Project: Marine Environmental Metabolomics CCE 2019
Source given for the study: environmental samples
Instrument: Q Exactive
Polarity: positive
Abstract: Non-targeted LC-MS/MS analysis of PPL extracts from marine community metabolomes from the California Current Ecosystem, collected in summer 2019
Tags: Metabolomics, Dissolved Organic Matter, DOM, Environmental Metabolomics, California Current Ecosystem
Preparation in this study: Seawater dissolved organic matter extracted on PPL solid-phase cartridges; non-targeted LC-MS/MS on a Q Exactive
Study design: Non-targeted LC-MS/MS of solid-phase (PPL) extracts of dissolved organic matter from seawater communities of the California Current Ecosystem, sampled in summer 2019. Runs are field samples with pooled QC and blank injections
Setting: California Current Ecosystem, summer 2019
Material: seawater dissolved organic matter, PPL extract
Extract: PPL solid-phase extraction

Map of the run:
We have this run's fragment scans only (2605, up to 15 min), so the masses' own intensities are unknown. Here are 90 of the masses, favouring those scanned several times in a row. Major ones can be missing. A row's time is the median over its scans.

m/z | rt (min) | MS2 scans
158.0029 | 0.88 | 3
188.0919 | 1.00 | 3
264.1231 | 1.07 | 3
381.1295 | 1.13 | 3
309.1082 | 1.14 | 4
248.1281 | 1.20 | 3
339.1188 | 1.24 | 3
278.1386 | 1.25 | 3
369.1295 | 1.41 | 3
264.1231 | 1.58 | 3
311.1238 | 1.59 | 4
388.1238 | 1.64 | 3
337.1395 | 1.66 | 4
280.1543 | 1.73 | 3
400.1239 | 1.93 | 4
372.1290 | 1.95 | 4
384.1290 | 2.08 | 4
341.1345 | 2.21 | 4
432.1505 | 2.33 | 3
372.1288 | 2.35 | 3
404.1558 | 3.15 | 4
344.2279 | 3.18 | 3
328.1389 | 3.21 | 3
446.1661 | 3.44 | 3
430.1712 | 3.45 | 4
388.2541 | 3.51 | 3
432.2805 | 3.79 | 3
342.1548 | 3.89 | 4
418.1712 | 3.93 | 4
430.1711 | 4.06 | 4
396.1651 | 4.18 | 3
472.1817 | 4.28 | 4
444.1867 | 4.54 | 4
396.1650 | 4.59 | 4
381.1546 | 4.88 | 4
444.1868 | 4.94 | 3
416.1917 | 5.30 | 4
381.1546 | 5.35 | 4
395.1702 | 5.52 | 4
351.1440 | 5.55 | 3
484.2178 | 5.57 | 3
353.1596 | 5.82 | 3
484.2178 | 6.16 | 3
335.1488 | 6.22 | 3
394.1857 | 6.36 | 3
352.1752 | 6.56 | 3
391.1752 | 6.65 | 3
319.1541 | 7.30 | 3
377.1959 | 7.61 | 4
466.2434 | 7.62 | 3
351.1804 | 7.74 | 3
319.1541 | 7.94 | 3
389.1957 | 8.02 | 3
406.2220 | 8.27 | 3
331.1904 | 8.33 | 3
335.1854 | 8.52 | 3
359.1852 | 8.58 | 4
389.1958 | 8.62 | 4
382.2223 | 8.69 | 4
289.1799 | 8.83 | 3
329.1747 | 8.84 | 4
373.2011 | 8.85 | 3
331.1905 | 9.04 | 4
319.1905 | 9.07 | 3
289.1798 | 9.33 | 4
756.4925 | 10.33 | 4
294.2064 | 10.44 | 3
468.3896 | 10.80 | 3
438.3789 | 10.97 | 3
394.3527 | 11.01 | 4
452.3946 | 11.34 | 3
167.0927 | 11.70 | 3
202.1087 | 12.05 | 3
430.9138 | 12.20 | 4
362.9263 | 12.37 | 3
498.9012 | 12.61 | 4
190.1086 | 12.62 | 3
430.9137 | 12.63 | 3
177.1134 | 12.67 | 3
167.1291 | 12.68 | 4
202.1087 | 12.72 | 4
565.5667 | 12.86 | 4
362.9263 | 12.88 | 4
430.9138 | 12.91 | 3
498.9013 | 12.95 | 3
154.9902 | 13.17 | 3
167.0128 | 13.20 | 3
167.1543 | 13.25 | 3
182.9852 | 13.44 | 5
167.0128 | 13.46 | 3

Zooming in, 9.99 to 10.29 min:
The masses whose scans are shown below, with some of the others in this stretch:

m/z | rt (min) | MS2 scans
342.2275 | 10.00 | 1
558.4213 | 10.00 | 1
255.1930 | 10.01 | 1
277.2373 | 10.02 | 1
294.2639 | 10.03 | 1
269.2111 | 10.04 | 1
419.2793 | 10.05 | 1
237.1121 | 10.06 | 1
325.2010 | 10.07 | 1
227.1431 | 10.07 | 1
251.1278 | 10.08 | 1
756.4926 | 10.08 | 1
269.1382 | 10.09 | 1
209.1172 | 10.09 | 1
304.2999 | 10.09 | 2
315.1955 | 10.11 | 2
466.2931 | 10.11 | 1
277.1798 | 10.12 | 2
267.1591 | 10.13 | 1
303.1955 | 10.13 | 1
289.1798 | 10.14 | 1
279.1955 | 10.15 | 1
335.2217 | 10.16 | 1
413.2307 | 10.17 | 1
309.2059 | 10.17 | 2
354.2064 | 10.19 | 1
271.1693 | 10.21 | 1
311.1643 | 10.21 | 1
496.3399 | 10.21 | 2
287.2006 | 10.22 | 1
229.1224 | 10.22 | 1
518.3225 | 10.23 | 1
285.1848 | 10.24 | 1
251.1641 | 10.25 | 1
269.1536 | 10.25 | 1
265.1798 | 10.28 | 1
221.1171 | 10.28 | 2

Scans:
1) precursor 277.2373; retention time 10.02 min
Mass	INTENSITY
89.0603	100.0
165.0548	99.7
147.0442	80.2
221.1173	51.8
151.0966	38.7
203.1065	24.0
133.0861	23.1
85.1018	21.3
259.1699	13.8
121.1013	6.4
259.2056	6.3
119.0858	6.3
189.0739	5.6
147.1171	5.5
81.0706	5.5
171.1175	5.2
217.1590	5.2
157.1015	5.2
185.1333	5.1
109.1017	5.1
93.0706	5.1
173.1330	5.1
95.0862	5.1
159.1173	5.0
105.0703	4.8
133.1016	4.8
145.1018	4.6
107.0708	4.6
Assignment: [M+H]+ of C15H32O4; best candidate, uncertain: 2-[2-(2-nonoxyethoxy)ethoxy]ethanol, CCCCCCCCCOCCOCCOCCO.

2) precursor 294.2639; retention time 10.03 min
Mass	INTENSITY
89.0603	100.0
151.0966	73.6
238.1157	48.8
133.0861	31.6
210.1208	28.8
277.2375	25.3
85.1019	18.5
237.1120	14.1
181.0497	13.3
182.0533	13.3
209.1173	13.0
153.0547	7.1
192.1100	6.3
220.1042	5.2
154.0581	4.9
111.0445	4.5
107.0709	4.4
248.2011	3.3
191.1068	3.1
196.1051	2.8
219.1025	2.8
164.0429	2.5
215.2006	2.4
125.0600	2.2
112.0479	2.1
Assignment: Elutes with scan 1, and together they fit one molecule, C15H32O4, as [M+H]+ there and [M+NH4]+ here. [M+NH4]+ of C15H32O4; best candidate, uncertain: 2-[2-(2-nonoxyethoxy)ethoxy]ethanol, CCCCCCCCCOCCOCCOCCO. Likely class: Organooxygen compounds.
Assigned peaks: 85.1019 C6H13+ | 107.0709 C4H11O3+ (loss of C11H25NO) | 151.0966 C6H15O4+ (loss of C9H21N) | 277.2375 C15H33O4+ (loss of NH3)
Ranked candidates for C15H32O4 [M+NH4]+: 2-[2-(2-nonoxyethoxy)ethoxy]ethanol, CCCCCCCCCOCCOCCOCCO: 0.57 | 2-[2-[2-(7-methyloctoxy)ethoxy]ethoxy]ethanol, CC(C)CCCCCCOCCOCCOCCO: 0.03 | not listed: 0.40

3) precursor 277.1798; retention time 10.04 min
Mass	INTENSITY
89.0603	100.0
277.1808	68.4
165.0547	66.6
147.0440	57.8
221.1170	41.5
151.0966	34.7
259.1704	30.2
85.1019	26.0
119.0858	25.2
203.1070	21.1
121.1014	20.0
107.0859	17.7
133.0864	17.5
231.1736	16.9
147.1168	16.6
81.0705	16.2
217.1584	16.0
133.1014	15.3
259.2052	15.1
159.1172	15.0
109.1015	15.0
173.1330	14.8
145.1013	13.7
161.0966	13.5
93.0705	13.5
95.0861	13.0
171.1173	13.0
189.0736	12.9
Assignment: C17H25O3+; most likely C17H24O3 as [M+H]+. No structure assigned.
Assigned peaks: 81.0705 C6H9+ (loss of C11H16O3) | 85.1019 C6H13+ (loss of C11H12O3) | 93.0705 C7H9+ (loss of C10H16O3) | 95.0861 C7H11+ (loss of C10H14O3) | 107.0859 C8H11+ (loss of C9H14O3) | 109.1015 C8H13+ (loss of C9H12O3) | 119.0858 C9H11+ (loss of C8H14O3) | 121.1014 C9H13+ (loss of C8H12O3) | 133.1014 C10H13+ (loss of C7H12O3) | 145.1013 C11H13+ (loss of C6H12O3) | 147.0440 C9H7O2+ (loss of C8H18O) | 147.1168 C11H15+ (loss of C6H10O3) | 159.1172 C12H15+ (loss of C5H10O3) | 161.0966 C11H13O+ (loss of C6H12O2) | 165.0547 C9H9O3+ (loss of C8H16) | 171.1173 C13H15+ (loss of C4H10O3) | 173.1330 C13H17+ (loss of C4H8O3) | 203.1070 C13H15O2+ (loss of C4H10O) | 259.1704 C17H23O2+ (loss of H2O) | 277.1808 C17H25O3+ (precursor)

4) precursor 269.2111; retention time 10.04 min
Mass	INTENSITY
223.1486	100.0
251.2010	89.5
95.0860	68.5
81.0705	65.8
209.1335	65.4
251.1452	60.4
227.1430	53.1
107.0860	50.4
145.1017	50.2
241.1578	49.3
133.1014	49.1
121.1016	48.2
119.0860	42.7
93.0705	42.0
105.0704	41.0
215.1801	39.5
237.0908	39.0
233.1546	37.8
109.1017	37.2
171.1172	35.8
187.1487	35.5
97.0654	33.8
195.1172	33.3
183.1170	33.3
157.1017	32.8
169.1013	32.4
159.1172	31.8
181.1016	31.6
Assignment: Best ion formula, uncertain: C16H29O3+.
Assigned peaks: 81.0705 C6H9+ (loss of C10H20O3) | 93.0705 C7H9+ (loss of C9H20O3) | 95.0860 C7H11+ (loss of C9H18O3) | 97.0654 C6H9O+ (loss of C10H20O2) | 105.0704 C8H9+ | 107.0860 C8H11+ (loss of C8H18O3) | 109.1017 C8H13+ (loss of C8H16O3) | 119.0860 C9H11+ | 121.1016 C9H13+ (loss of C7H16O3) | 133.1014 C10H13+ | 145.1017 C11H13+ | 171.1172 C13H15+ | 187.1487 C14H19+ | 215.1801 C16H23+ (loss of 3 H2O) | 251.2010 C16H27O2+ (loss of H2O)

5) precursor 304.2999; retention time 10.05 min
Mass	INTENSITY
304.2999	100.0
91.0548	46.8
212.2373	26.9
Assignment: [M]+ of C21H38N: Benzododecinium, CCCCCCCCCCCC[N+](C)(C)Cc1ccccc1, or an isomer much like it. Likely class: Benzene and substituted derivatives.
Assigned peaks: 91.0548 C7H7+ | 212.2373 C14H30N+ (loss of C7H8) | 304.2999 C21H38N+ (precursor)

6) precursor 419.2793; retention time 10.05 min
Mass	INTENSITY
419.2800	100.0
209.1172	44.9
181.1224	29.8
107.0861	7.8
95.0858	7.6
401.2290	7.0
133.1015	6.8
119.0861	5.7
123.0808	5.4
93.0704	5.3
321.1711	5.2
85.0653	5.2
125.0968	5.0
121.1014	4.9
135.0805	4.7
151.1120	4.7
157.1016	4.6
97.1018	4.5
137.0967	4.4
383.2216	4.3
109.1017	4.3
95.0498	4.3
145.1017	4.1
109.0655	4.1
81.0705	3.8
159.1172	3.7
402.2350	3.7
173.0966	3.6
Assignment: [M+H]+ of C25H38O5; a weak lead is smenopyrone, CCc1oc(C(C)C(O)C(C)C2=C(C)C(=O)C(C)C(C(C)CC)O2)c(C)c(=O)c1C or something close to it.
Assigned peaks: 81.0705 C6H9+ | 85.0653 C5H9O+ | 93.0704 C7H9+ | 95.0498 C6H7O+ | 95.0858 C7H11+ | 97.1018 C7H13+ | 107.0861 C8H11+ | 109.0655 C7H9O+ | 109.1017 C8H13+ | 119.0861 C9H11+ | 121.1014 C9H13+ | 123.0808 C8H11O+ | 125.0968 C8H13O+ | 133.1015 C10H13+ | 135.0805 C9H11O+ | 137.0967 C9H13O+ | 145.1017 C11H13+ | 151.1120 C10H15O+ | 157.1016 C12H13+ | 159.1172 C12H15+ | 173.0966 C12H13O+ | 181.1224 C11H17O2+ | 209.1172 C12H17O3+ | 321.1711 C18H25O5+ (loss of C7H14) | 419.2800 C25H39O5+ (precursor)
Ranked candidates for C25H38O5 [M+H]+: smenopyrone, CCc1oc(C(C)C(O)C(C)C2=C(C)C(=O)C(C)C(C(C)CC)O2)c(C)c(=O)c1C: 0.17 | not listed: 0.83

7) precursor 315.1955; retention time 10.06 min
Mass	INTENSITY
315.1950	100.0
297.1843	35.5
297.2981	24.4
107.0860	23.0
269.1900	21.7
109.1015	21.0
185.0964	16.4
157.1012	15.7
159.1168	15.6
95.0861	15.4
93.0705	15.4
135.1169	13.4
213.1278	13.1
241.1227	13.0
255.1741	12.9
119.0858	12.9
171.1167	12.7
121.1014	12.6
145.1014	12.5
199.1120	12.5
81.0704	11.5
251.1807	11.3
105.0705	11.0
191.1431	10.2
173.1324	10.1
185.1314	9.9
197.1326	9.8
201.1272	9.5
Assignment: The ion is C20H27O3+.
Assigned peaks: 81.0704 C6H9+ | 93.0705 C7H9+ | 95.0861 C7H11+ | 105.0705 C8H9+ | 107.0860 C8H11+ | 109.1015 C8H13+ | 119.0858 C9H11+ (loss of C11H16O3) | 121.1014 C9H13+ (loss of C11H14O3) | 135.1169 C10H15+ (loss of C10H12O3) | 145.1014 C11H13+ (loss of C9H14O3) | 157.1012 C12H13+ (loss of C8H14O3) | 159.1168 C12H15+ (loss of C8H12O3) | 171.1167 C13H15+ (loss of C7H12O3) | 173.1324 C13H17+ (loss of C7H10O3) | 185.0964 C13H13O+ (loss of C7H14O2) | 191.1431 C13H19O+ (loss of C7H8O2) | 197.1326 C15H17+ (loss of C5H10O3) | 199.1120 C14H15O+ (loss of C6H12O2) | 201.1272 C14H17O+ (loss of C6H10O2) | 213.1278 C15H17O+ (loss of C5H10O2) | 241.1227 C16H17O2+ (loss of C4H10O) | 251.1807 C19H23+ (loss of CH2O2 + H2O) | 269.1900 C19H25O+ (loss of CH2O2) | 315.1950 C20H27O3+ (precursor)

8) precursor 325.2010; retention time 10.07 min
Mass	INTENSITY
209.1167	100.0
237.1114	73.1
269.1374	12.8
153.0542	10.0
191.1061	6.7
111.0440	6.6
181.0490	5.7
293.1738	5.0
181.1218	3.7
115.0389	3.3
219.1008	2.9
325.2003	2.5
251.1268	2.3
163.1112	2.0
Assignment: The ion is C18H29O5+. This scan alone may not settle the call.

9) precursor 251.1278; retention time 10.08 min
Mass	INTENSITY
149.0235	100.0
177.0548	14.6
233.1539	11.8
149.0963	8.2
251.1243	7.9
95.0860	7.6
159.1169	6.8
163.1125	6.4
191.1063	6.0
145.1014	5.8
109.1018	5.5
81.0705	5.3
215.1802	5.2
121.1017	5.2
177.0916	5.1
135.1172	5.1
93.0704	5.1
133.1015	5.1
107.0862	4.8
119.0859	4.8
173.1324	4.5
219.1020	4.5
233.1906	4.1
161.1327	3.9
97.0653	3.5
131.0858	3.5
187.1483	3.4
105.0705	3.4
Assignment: C14H19O4+; most likely C14H18O4 as [M+H]+. No structure assigned. Likely class: Benzene and substituted derivatives.
Assigned peaks: 81.0705 C6H9+ (loss of C8H10O4) | 93.0704 C7H9+ (loss of C7H10O4) | 95.0860 C7H11+ (loss of C7H8O4) | 107.0862 C8H11+ (loss of C6H8O4) | 109.1018 C8H13+ (loss of C6H6O4) | 119.0859 C9H11+ (loss of C5H8O4) | 121.1017 C9H13+ (loss of C5H6O4) | 133.1015 C10H13+ (loss of C4H6O4) | 135.1172 C10H15+ (loss of C4H4O4) | 145.1014 C11H13+ (loss of C3H6O4) | 149.0235 C8H5O3+ (loss of C6H14O) | 149.0963 C10H13O+ (loss of C4H6O3) | 159.1169 C12H15+ (loss of C2H4O4) | 163.1125 C11H15O+ (loss of C3H4O3) | 173.1324 C13H17+ (loss of CH2O4) | 177.0548 C10H9O3+ (loss of C4H10O) | 177.0916 C11H13O2+ (loss of C3H6O2) | 219.1020 C13H15O3+ (loss of CH4O)

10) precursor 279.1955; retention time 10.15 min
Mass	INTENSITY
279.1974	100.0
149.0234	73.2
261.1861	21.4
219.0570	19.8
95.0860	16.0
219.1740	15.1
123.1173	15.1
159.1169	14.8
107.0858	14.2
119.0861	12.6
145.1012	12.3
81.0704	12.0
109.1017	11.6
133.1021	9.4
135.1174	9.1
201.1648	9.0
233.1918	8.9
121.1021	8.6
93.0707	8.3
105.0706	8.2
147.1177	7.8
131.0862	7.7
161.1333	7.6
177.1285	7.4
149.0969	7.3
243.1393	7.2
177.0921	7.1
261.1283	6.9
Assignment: The ion is C17H27O3+.
Assigned peaks: 81.0704 C6H9+ (loss of C11H18O3) | 93.0707 C7H9+ (loss of C10H18O3) | 95.0860 C7H11+ (loss of C10H16O3) | 105.0706 C8H9+ (loss of C9H18O3) | 107.0858 C8H11+ (loss of C9H16O3) | 109.1017 C8H13+ (loss of C9H14O3) | 119.0861 C9H11+ (loss of C8H16O3) | 121.1021 C9H13+ (loss of C8H14O3) | 123.1173 C9H15+ (loss of C8H12O3) | 131.0862 C10H11+ (loss of C7H16O3) | 133.1021 C10H13+ (loss of C7H14O3) | 135.1174 C10H15+ (loss of C7H12O3) | 145.1012 C11H13+ (loss of C6H14O3) | 147.1177 C11H15+ (loss of C6H12O3) | 149.0969 C10H13O+ (loss of C7H14O2) | 159.1169 C12H15+ (loss of C5H12O3) | 161.1333 C12H17+ (loss of C5H10O3) | 177.0921 C11H13O2+ (loss of C6H14O) | 177.1285 C12H17O+ (loss of C5H10O2) | 201.1648 C15H21+ (loss of C2H6O3) | 233.1918 C16H25O+ (loss of CH2O2) | 261.1861 C17H25O2+ (loss of H2O) | 279.1974 C17H27O3+ (precursor)

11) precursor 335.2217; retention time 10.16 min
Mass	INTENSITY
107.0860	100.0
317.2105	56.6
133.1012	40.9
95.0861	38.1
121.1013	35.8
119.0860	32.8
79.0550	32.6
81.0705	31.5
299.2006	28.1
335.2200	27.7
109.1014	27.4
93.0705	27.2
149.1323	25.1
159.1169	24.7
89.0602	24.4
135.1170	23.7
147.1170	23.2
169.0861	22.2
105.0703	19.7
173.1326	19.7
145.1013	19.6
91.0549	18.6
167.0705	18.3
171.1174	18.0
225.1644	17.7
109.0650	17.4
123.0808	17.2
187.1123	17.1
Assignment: C20H31O4+; most likely C20H30O4 as [M+H]+. No structure assigned.
Assigned peaks: 79.0550 C6H7+ | 81.0705 C6H9+ | 91.0549 C7H7+ | 93.0705 C7H9+ | 95.0861 C7H11+ | 105.0703 C8H9+ | 107.0860 C8H11+ | 109.0650 C7H9O+ | 109.1014 C8H13+ | 119.0860 C9H11+ | 121.1013 C9H13+ | 123.0808 C8H11O+ | 133.1012 C10H13+ | 135.1170 C10H15+ | 145.1013 C11H13+ (loss of C9H18O4) | 147.1170 C11H15+ (loss of C9H16O4) | 149.1323 C11H17+ (loss of C9H14O4) | 159.1169 C12H15+ (loss of C8H16O4) | 167.0705 C9H11O3+ (loss of C11H20O) | 169.0861 C9H13O3+ (loss of C11H18O) | 171.1174 C13H15+ (loss of C7H16O4) | 173.1326 C13H17+ (loss of C7H14O4) | 187.1123 C13H15O+ (loss of C7H16O3) | 225.1644 C17H21+ | 335.2200 C20H31O4+ (precursor)

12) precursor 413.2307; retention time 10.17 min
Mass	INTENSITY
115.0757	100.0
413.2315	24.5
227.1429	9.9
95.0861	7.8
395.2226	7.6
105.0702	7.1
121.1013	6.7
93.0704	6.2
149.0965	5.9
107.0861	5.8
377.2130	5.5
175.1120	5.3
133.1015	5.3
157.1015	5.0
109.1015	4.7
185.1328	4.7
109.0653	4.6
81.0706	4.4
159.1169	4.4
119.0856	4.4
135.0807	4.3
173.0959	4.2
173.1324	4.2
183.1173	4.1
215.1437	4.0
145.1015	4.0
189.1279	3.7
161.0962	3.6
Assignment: Best ion formula, uncertain: C25H33O5+. This scan alone may not settle the call.
Assigned peaks: 81.0706 C6H9+ | 93.0704 C7H9+ | 95.0861 C7H11+ | 105.0702 C8H9+ | 107.0861 C8H11+ | 109.0653 C7H9O+ | 109.1015 C8H13+ | 115.0757 C6H11O2+ | 119.0856 C9H11+ | 121.1013 C9H13+ | 133.1015 C10H13+ | 135.0807 C9H11O+ | 149.0965 C10H13O+ | 157.1015 C12H13+ | 159.1169 C12H15+ | 173.0959 C12H13O+ | 173.1324 C13H17+ | 175.1120 C12H15O+ | 183.1173 C14H15+ | 185.1328 C14H17+ | 215.1437 C15H19O+ (loss of C10H14O4) | 377.2130 C25H29O3+ (loss of 2 H2O) | 395.2226 C25H31O4+ (loss of H2O) | 413.2315 C25H33O5+ (precursor)

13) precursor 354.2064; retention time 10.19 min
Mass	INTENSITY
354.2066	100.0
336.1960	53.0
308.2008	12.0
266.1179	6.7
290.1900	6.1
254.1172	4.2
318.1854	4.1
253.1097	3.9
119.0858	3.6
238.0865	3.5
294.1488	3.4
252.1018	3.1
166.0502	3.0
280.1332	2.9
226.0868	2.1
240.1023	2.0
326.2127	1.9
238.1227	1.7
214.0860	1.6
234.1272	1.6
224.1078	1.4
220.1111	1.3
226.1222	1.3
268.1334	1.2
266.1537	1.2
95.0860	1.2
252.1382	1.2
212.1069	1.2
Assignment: The ion is C22H28NO3+.

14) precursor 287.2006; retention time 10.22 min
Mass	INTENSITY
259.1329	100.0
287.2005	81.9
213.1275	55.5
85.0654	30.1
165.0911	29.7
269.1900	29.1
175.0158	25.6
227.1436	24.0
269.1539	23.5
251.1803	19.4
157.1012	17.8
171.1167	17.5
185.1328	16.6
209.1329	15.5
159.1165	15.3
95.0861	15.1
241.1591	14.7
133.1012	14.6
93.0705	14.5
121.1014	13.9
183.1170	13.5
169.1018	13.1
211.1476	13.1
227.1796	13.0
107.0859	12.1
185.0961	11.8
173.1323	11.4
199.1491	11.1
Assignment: The ion is C19H27O2+.
Assigned peaks: 85.0654 C5H9O+ | 93.0705 C7H9+ (loss of C12H18O2) | 95.0861 C7H11+ (loss of C12H16O2) | 107.0859 C8H11+ (loss of C11H16O2) | 121.1014 C9H13+ (loss of C10H14O2) | 133.1012 C10H13+ (loss of C9H14O2) | 157.1012 C12H13+ (loss of C7H14O2) | 159.1165 C12H15+ (loss of C7H12O2) | 165.0911 C10H13O2+ (loss of C9H14) | 169.1018 C13H13+ (loss of C6H14O2) | 171.1167 C13H15+ (loss of C6H12O2) | 173.1323 C13H17+ (loss of C6H10O2) | 183.1170 C14H15+ (loss of C5H12O2) | 185.0961 C13H13O+ (loss of C6H14O) | 185.1328 C14H17+ (loss of C5H10O2) | 199.1491 C15H19+ (loss of C4H8O2) | 209.1329 C16H17+ | 213.1275 C15H17O+ (loss of C4H10O) | 227.1436 C16H19O+ (loss of C3H8O) | 227.1796 C17H23+ (loss of C2H4O2) | 241.1591 C17H21O+ (loss of C2H6O) | 251.1803 C19H23+ (loss of 2 H2O) | 287.2005 C19H27O2+ (precursor)

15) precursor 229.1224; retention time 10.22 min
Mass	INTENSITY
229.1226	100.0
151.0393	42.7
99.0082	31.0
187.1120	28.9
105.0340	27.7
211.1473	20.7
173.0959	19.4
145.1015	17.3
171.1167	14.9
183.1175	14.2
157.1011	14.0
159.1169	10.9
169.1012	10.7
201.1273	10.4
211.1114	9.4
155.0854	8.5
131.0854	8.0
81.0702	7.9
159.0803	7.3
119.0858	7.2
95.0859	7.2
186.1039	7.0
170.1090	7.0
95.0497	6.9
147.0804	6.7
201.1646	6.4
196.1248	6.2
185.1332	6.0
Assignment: The ion is C15H17O2+.
Assigned peaks: 81.0702 C6H9+ (loss of C9H8O2) | 95.0497 C6H7O+ (loss of C9H10O) | 95.0859 C7H11+ (loss of C8H6O2) | 105.0340 C7H5O+ (loss of C8H12O) | 119.0858 C9H11+ (loss of C6H6O2) | 131.0854 C10H11+ (loss of C5H6O2) | 145.1015 C11H13+ (loss of C4H4O2) | 147.0804 C10H11O+ (loss of C5H6O) | 155.0854 C12H11+ (loss of C3H6O2) | 157.1011 C12H13+ (loss of C3H4O2) | 159.0803 C11H11O+ (loss of C4H6O) | 159.1169 C12H15+ (loss of C3H2O2) | 169.1012 C13H13+ (loss of C2H4O2) | 170.1090 C13H14+• | 171.1167 C13H15+ (loss of C2H2O2) | 173.0959 C12H13O+ (loss of C3H4O) | 183.1175 C14H15+ (loss of CH2O2) | 185.1332 C14H17+ (loss of CO2) | 186.1039 C13H14O+• | 187.1120 C13H15O+ (loss of C2H2O) | 201.1273 C14H17O+ (loss of CO) | 229.1226 C15H17O2+ (precursor)
Ranked candidates for C15H18O3 [M+H-H2O]+: Loxoprofen, CC(C(=O)O)c1ccc(CC2CCCC2=O)cc1: 0.12 | not listed: 0.88

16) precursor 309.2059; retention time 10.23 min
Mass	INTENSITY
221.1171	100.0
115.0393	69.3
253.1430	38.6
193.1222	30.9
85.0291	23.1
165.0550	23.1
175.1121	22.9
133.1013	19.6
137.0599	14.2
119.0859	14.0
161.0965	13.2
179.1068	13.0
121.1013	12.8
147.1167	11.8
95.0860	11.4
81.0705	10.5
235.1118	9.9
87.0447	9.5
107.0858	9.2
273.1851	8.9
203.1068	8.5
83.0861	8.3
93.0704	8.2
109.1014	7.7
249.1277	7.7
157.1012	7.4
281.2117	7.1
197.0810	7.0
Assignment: C18H29O4+; most likely C18H28O4 as [M+H]+. No structure assigned.
Assigned peaks: 81.0705 C6H9+ | 83.0861 C6H11+ | 85.0291 C4H5O2+ | 87.0447 C4H7O2+ | 93.0704 C7H9+ | 95.0860 C7H11+ | 107.0858 C8H11+ | 109.1014 C8H13+ | 115.0393 C5H7O3+ (loss of C13H22O) | 119.0859 C9H11+ (loss of C9H18O4) | 121.1013 C9H13+ (loss of C9H16O4) | 133.1013 C10H13+ (loss of C8H16O4) | 137.0599 C8H9O2+ (loss of C10H20O2) | 147.1167 C11H15+ (loss of C7H14O4) | 157.1012 C12H13+ | 161.0965 C11H13O+ (loss of C7H16O3) | 165.0550 C9H9O3+ (loss of C9H20O) | 175.1121 C12H15O+ (loss of C6H14O3) | 179.1068 C11H15O2+ (loss of C7H14O2) | 193.1222 C12H17O2+ (loss of C6H12O2) | 197.0810 C10H13O4+ (loss of C8H16) | 273.1851 C18H25O2+ (loss of 2 H2O) | 281.2117 C17H29O3+ (loss of CO)

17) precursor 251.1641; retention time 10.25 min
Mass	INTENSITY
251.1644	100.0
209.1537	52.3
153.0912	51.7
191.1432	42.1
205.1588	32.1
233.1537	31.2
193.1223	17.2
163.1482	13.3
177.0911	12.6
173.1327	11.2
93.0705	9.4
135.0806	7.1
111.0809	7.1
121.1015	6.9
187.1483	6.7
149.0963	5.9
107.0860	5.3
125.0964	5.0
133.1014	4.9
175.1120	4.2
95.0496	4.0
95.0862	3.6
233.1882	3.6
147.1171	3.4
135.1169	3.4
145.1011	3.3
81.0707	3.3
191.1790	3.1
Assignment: The ion is C15H23O3+.
Assigned peaks: 81.0707 C6H9+ (loss of C9H14O3) | 93.0705 C7H9+ (loss of C8H14O3) | 95.0496 C6H7O+ (loss of C9H16O2) | 95.0862 C7H11+ (loss of C8H12O3) | 107.0860 C8H11+ (loss of C7H12O3) | 111.0809 C7H11O+ (loss of C8H12O2) | 121.1015 C9H13+ (loss of C6H10O3) | 125.0964 C8H13O+ (loss of C7H10O2) | 133.1014 C10H13+ (loss of C5H10O3) | 135.0806 C9H11O+ (loss of C6H12O2) | 135.1169 C10H15+ (loss of C5H8O3) | 145.1011 C11H13+ (loss of C4H10O3) | 147.1171 C11H15+ (loss of C4H8O3) | 149.0963 C10H13O+ (loss of C5H10O2) | 153.0912 C9H13O2+ (loss of C6H10O) | 163.1482 C12H19+ (loss of C3H4O3) | 173.1327 C13H17+ (loss of C2H6O3) | 175.1120 C12H15O+ (loss of C3H8O2) | 177.0911 C11H13O2+ (loss of C4H10O) | 187.1483 C14H19+ (loss of CH2O2 + H2O) | 191.1432 C13H19O+ (loss of C2H4O2) | 193.1223 C12H17O2+ (loss of C3H6O) | 205.1588 C14H21O+ (loss of CH2O2) | 209.1537 C13H21O2+ (loss of C2H2O) | 233.1537 C15H21O2+ (loss of H2O) | 251.1644 C15H23O3+ (precursor)

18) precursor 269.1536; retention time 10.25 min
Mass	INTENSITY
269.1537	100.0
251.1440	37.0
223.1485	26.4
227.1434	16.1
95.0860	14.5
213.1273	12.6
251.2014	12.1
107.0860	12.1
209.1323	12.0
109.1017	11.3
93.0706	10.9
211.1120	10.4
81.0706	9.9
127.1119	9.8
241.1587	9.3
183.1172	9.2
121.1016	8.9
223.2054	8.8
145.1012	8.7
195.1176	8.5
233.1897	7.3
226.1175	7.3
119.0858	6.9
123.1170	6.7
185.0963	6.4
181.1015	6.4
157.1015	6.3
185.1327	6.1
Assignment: The ion is C18H21O2+.
Assigned peaks: 81.0706 C6H9+ (loss of C12H12O2) | 93.0706 C7H9+ (loss of C11H12O2) | 95.0860 C7H11+ (loss of C11H10O2) | 107.0860 C8H11+ (loss of C10H10O2) | 109.1017 C8H13+ (loss of C10H8O2) | 119.0858 C9H11+ (loss of C9H10O2) | 121.1016 C9H13+ (loss of C9H8O2) | 123.1170 C9H15+ (loss of C9H6O2) | 127.1119 C8H15O+ (loss of C10H6O) | 145.1012 C11H13+ (loss of C7H8O2) | 157.1015 C12H13+ (loss of C6H8O2) | 181.1015 C14H13+ (loss of C4H8O2) | 183.1172 C14H15+ (loss of C4H6O2) | 185.0963 C13H13O+ (loss of C5H8O) | 185.1327 C14H17+ (loss of C4H4O2) | 195.1176 C15H15+ (loss of C3H6O2) | 209.1323 C16H17+ (loss of C2H4O2) | 211.1120 C15H15O+ (loss of C3H6O) | 213.1273 C15H17O+ (loss of C3H4O) | 223.1485 C17H19+ (loss of CH2O2) | 227.1434 C16H19O+ (loss of C2H2O) | 241.1587 C17H21O+ (loss of CO) | 251.1440 C18H19O+ (loss of H2O) | 269.1537 C18H21O2+ (precursor)

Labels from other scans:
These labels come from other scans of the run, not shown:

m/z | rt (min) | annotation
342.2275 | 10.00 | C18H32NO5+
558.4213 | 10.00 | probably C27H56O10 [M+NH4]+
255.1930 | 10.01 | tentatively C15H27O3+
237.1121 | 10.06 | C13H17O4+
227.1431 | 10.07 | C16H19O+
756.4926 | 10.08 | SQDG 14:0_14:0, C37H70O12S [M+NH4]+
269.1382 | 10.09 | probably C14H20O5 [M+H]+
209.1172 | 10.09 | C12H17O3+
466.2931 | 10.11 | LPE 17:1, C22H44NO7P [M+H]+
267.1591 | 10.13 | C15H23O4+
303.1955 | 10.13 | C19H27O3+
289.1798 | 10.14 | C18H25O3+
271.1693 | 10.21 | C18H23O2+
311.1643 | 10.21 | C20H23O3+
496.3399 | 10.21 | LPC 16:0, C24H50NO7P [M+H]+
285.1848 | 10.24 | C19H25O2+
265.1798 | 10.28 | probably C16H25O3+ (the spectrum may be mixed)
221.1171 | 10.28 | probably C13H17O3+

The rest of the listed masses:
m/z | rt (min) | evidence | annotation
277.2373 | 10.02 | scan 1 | tentatively 2-[2-(2-nonoxyethoxy)ethoxy]ethanol, C15H32O4 [M+H]+, usually a lab contaminant
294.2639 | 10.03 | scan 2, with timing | probably [M+NH4]+ of the molecule that gives 277.2373 (tentatively 2-[2-(2-nonoxyethoxy)ethoxy]ethanol), usually a lab contaminant
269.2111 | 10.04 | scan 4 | tentatively C16H29O3+
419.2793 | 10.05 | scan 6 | tentatively smenopyrone or an isomer, C25H38O5 [M+H]+
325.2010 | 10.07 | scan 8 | probably C18H29O5+
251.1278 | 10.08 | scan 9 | probably C14H18O4 [M+H]+
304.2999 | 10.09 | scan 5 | Benzododecinium or an isomer, C21H38N [M]+, usually a lab contaminant
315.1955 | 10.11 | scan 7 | C20H27O3+
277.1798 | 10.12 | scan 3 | probably C17H24O3 [M+H]+
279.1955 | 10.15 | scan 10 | C17H27O3+
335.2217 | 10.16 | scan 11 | probably C20H30O4 [M+H]+
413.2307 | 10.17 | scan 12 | tentatively C25H33O5+
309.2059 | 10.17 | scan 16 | probably C18H28O4 [M+H]+
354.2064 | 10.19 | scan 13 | probably C22H28NO3+
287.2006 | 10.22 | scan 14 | C19H27O2+
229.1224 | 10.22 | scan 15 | C15H17O2+
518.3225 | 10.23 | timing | probably [M+Na]+ of the molecule that gives 496.3399 (LPC 16:0)
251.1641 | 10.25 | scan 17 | C15H23O3+
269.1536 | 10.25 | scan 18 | C18H21O2+

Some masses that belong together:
- At 10.02 min, 2 masses probably come from one molecule, tentatively 2-[2-(2-nonoxyethoxy)ethoxy]ethanol (C15H32O4), usually a lab contaminant: 277.2373 [M+H]+ and 294.2639 [M+NH4]+.
- At 10.21 min, 2 masses probably come from one molecule, LPC 16:0 (C24H50NO7P): 496.3399 [M+H]+ and 518.3225 [M+Na]+.